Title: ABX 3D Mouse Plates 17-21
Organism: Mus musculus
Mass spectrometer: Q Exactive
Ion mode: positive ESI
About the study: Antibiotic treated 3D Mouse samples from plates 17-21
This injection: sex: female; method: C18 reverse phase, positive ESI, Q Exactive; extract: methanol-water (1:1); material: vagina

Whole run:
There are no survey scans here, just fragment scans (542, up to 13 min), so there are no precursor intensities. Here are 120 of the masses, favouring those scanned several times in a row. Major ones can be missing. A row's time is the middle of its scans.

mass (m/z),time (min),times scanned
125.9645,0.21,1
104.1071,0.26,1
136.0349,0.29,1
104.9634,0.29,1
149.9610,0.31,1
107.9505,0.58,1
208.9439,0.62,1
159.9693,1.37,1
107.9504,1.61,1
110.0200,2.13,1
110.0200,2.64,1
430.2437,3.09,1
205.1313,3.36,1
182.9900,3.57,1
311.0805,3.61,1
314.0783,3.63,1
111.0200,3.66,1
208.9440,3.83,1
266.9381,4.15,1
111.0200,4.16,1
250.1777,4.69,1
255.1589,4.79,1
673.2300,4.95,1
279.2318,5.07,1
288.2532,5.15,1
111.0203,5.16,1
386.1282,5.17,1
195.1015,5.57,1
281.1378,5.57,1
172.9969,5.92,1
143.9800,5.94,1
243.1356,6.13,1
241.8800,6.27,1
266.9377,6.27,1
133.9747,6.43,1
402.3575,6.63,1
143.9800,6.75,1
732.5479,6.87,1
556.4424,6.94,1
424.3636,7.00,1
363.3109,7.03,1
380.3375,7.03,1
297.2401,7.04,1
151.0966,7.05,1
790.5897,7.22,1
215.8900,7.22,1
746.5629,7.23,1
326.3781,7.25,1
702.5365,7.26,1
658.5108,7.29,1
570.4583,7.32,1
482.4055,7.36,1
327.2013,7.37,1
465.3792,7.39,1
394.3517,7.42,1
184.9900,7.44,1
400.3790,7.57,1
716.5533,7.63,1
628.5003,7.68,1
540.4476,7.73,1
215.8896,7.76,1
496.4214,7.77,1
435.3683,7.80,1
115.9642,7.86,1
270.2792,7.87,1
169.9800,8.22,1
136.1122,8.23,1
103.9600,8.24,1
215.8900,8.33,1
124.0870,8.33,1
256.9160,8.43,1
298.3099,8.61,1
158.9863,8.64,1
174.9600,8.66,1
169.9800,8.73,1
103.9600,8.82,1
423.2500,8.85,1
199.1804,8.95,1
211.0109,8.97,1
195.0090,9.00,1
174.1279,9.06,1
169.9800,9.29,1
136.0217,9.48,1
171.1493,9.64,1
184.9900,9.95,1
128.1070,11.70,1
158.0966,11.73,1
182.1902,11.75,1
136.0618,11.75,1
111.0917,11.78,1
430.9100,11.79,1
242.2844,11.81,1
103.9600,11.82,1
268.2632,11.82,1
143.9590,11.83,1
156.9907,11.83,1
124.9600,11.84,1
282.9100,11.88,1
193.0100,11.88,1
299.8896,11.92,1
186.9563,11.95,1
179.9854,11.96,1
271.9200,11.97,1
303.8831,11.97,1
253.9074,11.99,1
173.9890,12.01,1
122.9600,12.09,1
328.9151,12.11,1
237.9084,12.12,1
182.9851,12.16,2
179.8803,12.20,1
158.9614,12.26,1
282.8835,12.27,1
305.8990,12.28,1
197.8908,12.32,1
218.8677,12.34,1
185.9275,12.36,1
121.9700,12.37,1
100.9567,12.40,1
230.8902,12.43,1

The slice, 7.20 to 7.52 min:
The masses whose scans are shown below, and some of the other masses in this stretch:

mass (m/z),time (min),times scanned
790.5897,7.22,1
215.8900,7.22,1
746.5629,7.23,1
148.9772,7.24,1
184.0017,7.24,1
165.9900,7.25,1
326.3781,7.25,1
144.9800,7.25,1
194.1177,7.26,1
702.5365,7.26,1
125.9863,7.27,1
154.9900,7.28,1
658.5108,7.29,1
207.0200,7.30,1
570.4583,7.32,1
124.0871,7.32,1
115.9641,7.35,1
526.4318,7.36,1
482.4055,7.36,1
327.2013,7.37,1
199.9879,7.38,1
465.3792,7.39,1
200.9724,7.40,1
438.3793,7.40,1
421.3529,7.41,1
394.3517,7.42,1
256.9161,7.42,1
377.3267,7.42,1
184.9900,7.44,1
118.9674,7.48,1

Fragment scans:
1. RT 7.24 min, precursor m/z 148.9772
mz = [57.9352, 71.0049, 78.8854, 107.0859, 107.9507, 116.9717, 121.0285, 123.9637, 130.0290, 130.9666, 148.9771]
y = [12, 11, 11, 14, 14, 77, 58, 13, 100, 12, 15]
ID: Best ion formula, uncertain: C3H4ClFNaO2+.

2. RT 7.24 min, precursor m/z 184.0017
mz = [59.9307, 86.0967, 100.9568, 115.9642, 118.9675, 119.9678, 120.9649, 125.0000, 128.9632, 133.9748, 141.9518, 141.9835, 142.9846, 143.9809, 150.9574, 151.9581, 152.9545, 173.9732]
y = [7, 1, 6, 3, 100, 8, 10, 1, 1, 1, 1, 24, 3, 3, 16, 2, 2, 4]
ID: Reads as inorganic or metal-containing ion. (p = 0.80)

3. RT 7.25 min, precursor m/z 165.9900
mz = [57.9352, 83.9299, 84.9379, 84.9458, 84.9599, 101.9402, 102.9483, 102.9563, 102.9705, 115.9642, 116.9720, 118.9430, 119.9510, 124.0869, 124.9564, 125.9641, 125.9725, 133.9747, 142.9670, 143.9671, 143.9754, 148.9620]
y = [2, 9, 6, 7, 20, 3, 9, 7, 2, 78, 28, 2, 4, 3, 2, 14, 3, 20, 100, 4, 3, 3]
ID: Reads as inorganic or metal-containing ion. (p = 0.80)

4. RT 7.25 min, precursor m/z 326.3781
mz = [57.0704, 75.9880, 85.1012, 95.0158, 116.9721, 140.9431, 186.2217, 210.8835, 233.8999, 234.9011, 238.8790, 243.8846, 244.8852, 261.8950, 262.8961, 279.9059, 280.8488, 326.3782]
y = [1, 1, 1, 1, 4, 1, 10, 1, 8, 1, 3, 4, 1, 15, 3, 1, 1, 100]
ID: Best ion formula, uncertain: C22H48N+.

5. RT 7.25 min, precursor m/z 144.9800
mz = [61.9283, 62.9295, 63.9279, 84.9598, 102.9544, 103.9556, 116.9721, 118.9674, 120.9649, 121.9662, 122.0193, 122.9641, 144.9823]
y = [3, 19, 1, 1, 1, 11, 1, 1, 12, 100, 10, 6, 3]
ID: Reads as inorganic or metal-containing ion. (p = 0.80)

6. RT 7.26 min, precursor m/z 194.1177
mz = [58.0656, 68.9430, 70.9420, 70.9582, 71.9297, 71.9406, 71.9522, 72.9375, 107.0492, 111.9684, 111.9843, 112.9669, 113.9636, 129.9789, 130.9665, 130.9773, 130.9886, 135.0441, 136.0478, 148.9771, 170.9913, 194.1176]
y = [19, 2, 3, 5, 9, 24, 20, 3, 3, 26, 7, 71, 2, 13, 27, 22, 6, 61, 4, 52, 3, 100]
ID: The ion is C11H16NO2+. Some main peaks are unassigned, so the spectrum may be mixed.

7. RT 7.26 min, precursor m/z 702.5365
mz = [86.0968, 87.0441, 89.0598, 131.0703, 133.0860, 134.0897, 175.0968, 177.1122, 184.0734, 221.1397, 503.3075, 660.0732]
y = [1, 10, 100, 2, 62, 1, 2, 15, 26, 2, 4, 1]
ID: Likely formula C35H72O12 ([M+NH4]+, ion C35H76NO12+). (p = 0.85). Class: Organooxygen compounds.
Fragment ions: 177.1122: C8H17O4+; 133.0860: C6H13O3+; 89.0598: C4H9O2+; 87.0441: C4H7O2+
Structure candidates for C35H72O12 [M+NH4]+, most likely first: CCCCCCCCCCCCCOCCOCCOCCOCCOCCOCCOCCOCCOCCOCCOCCO, p=0.46; CC(C)CCCCCCCCCCOCCOCCOCCOCCOCCOCCOCCOCCOCCOCCOCCO, p=0.04; other, p=0.50

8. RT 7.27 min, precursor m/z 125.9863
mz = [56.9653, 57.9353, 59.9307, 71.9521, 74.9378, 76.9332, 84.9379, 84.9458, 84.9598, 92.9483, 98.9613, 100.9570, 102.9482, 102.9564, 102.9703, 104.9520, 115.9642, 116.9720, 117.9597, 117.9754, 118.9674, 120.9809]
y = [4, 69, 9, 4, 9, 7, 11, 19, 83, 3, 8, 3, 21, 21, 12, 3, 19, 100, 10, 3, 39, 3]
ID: Reads as inorganic or metal-containing ion. (p = 0.80)

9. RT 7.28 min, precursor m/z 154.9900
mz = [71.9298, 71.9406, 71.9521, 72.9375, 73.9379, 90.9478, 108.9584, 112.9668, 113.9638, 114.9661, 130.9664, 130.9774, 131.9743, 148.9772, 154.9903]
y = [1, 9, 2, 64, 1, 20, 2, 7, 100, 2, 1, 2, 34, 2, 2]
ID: Reads as inorganic or metal-containing ion. (p = 0.80)

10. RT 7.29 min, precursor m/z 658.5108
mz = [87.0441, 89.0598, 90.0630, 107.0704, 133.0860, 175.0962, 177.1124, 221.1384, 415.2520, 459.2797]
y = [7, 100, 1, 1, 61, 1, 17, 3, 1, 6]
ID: Likely formula C33H68O11 ([M+NH4]+, ion C33H72NO11+). (p = 0.78). Class: Organooxygen compounds.
Fragment ions: 459.2797: C20H43O11+; 177.1124: C8H17O4+; 133.0860: C6H13O3+; 89.0598: C4H9O2+; 87.0441: C4H7O2+
Structure candidates for C33H68O11 [M+NH4]+, most likely first: C13-Alcohol-10-ethoxylate, CCCCCCCCCCCCCOCCOCCOCCOCCOCCOCCOCCOCCOCCOCCO, p=0.23; CCCCCCCCCCCC(C)OCCOCCOCCOCCOCCOCCOCCOCCOCCOCCO, p=0.20; CC(C)CCCCCCCCCCOCCOCCOCCOCCOCCOCCOCCOCCOCCOCCO, p=0.05; other, p=0.52

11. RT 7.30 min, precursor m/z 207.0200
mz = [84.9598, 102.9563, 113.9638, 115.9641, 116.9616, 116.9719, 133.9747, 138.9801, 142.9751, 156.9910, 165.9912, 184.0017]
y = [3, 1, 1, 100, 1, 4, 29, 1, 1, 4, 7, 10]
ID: Reads as inorganic or metal-containing ion. A better scan would help confirm this. (p = 0.78)

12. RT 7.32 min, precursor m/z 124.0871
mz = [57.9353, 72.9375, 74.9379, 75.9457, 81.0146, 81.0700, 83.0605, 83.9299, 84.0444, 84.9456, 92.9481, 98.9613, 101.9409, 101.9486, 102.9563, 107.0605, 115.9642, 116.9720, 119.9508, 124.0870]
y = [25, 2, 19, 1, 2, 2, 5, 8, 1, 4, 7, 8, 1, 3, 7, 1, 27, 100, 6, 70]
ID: Reads as inorganic or metal-containing ion. (p = 0.80)

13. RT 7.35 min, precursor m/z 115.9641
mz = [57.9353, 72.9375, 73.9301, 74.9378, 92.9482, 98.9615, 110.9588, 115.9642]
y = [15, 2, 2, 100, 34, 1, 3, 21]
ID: Reads as inorganic or metal-containing ion. (p = 0.80)

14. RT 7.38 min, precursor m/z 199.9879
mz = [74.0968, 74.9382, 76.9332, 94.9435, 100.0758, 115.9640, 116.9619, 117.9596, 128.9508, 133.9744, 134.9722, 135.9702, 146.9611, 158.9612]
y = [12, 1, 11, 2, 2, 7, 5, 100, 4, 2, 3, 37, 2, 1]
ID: Reads as inorganic or metal-containing ion. (p = 0.80)

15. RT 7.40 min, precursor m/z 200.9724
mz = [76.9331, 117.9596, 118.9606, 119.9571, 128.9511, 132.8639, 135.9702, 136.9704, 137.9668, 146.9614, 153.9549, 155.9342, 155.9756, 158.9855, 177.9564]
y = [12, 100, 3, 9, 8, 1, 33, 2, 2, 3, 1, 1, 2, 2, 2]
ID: Reads as inorganic or metal-containing ion. (p = 0.80)

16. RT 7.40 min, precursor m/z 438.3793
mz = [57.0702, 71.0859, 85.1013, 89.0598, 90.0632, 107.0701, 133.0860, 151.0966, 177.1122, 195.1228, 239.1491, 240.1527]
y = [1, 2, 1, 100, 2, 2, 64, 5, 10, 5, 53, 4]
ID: Likely formula C23H48O6 ([M+NH4]+, ion C23H52NO6+). (p = 0.89). Class: Organooxygen compounds.
Fragment ions: 239.1491: C10H23O6+; 195.1228: C8H19O5+; 151.0966: C6H15O4+
Structure candidates for C23H48O6 [M+NH4]+, most likely first: 2-[2-[2-[2-(2-tridecoxyethoxy)ethoxy]ethoxy]ethoxy]ethanol, CCCCCCCCCCCCCOCCOCCOCCOCCOCCO, p=0.20; CCCCCCCCCCCC(C)OCCOCCOCCOCCOCCO (in silico), p=0.11; other, p=0.69

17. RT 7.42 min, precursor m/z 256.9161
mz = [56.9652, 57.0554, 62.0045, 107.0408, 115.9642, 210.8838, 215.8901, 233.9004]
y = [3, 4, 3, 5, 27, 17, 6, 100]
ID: Reads as inorganic or metal-containing ion. (p = 0.80)

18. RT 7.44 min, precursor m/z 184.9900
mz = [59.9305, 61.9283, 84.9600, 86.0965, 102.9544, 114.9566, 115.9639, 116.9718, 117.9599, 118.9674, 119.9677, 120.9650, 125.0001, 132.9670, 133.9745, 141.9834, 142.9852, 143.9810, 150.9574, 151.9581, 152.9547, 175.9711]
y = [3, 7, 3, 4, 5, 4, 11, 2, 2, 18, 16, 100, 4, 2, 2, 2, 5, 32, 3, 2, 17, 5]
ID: Reads as inorganic or metal-containing ion. (p = 0.80)

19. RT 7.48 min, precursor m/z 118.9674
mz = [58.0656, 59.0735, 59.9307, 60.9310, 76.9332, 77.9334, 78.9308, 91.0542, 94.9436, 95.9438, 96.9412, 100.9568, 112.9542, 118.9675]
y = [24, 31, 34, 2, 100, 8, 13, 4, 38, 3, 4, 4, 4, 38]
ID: Reads as inorganic or metal-containing ion. (p = 0.80)

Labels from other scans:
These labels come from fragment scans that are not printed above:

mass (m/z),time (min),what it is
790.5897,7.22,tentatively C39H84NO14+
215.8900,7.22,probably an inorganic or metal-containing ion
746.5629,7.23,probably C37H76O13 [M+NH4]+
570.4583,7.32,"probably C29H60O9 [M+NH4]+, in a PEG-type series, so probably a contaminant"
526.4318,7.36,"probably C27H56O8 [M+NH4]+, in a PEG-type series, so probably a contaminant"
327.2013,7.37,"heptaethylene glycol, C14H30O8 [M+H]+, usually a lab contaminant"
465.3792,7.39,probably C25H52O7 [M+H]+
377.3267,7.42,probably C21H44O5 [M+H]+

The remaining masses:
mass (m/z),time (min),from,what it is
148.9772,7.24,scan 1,tentatively C3H4ClFNaO2+
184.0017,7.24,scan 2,probably an inorganic or metal-containing ion
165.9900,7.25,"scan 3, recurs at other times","probably an inorganic or metal-containing ion (perhaps background, or a peak's tail)"
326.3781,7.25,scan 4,tentatively C22H48N+
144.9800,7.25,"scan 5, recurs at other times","probably an inorganic or metal-containing ion (perhaps background, or a peak's tail)"
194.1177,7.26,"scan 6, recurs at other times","probably C11H16NO2+ (the spectrum may be mixed) (perhaps background, or a peak's tail)"
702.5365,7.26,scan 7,probably C35H72O12 [M+NH4]+
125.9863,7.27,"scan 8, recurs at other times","probably an inorganic or metal-containing ion (perhaps background, or a peak's tail)"
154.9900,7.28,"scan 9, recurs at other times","probably an inorganic or metal-containing ion (perhaps background, or a peak's tail)"
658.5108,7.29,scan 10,probably C33H68O11 [M+NH4]+
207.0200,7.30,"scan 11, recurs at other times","probably an inorganic or metal-containing ion (perhaps background, or a peak's tail)"
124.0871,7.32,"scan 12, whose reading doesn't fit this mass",unknown
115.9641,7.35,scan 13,probably an inorganic or metal-containing ion
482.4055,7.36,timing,probably [M+NH4]+ of the molecule that gives 465.3792 (C25H52O7)
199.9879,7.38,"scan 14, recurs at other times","probably an inorganic or metal-containing ion (perhaps background, or a peak's tail)"
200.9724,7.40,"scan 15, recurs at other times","probably an inorganic or metal-containing ion (perhaps background, or a peak's tail)"
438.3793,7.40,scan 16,"probably C23H48O6 [M+NH4]+, in a PEG-type series, so probably a contaminant"
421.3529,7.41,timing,"probably [M+H]+ of the molecule that gives 438.3793 (C23H48O6), in a PEG-type series, so probably a contaminant"
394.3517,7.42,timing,probably [M+NH4]+ of the molecule that gives 377.3267 (C21H44O5)
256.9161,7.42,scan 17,probably an inorganic or metal-containing ion
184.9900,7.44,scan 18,probably an inorganic or metal-containing ion
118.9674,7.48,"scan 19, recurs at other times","probably an inorganic or metal-containing ion (perhaps background, or a peak's tail)"

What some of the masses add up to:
- At 7.39 min, 2 masses probably come from one molecule, C25H52O7: 465.3792 [M+H]+ and 482.4055 [M+NH4]+.
- At 7.40 min, 2 masses probably come from one molecule, C23H48O6, in a PEG-type series, so probably a contaminant: 438.3793 [M+NH4]+ and 421.3529 [M+H]+.
- At 7.42 min, 2 masses probably come from one molecule, C21H44O5: 377.3267 [M+H]+ and 394.3517 [M+NH4]+.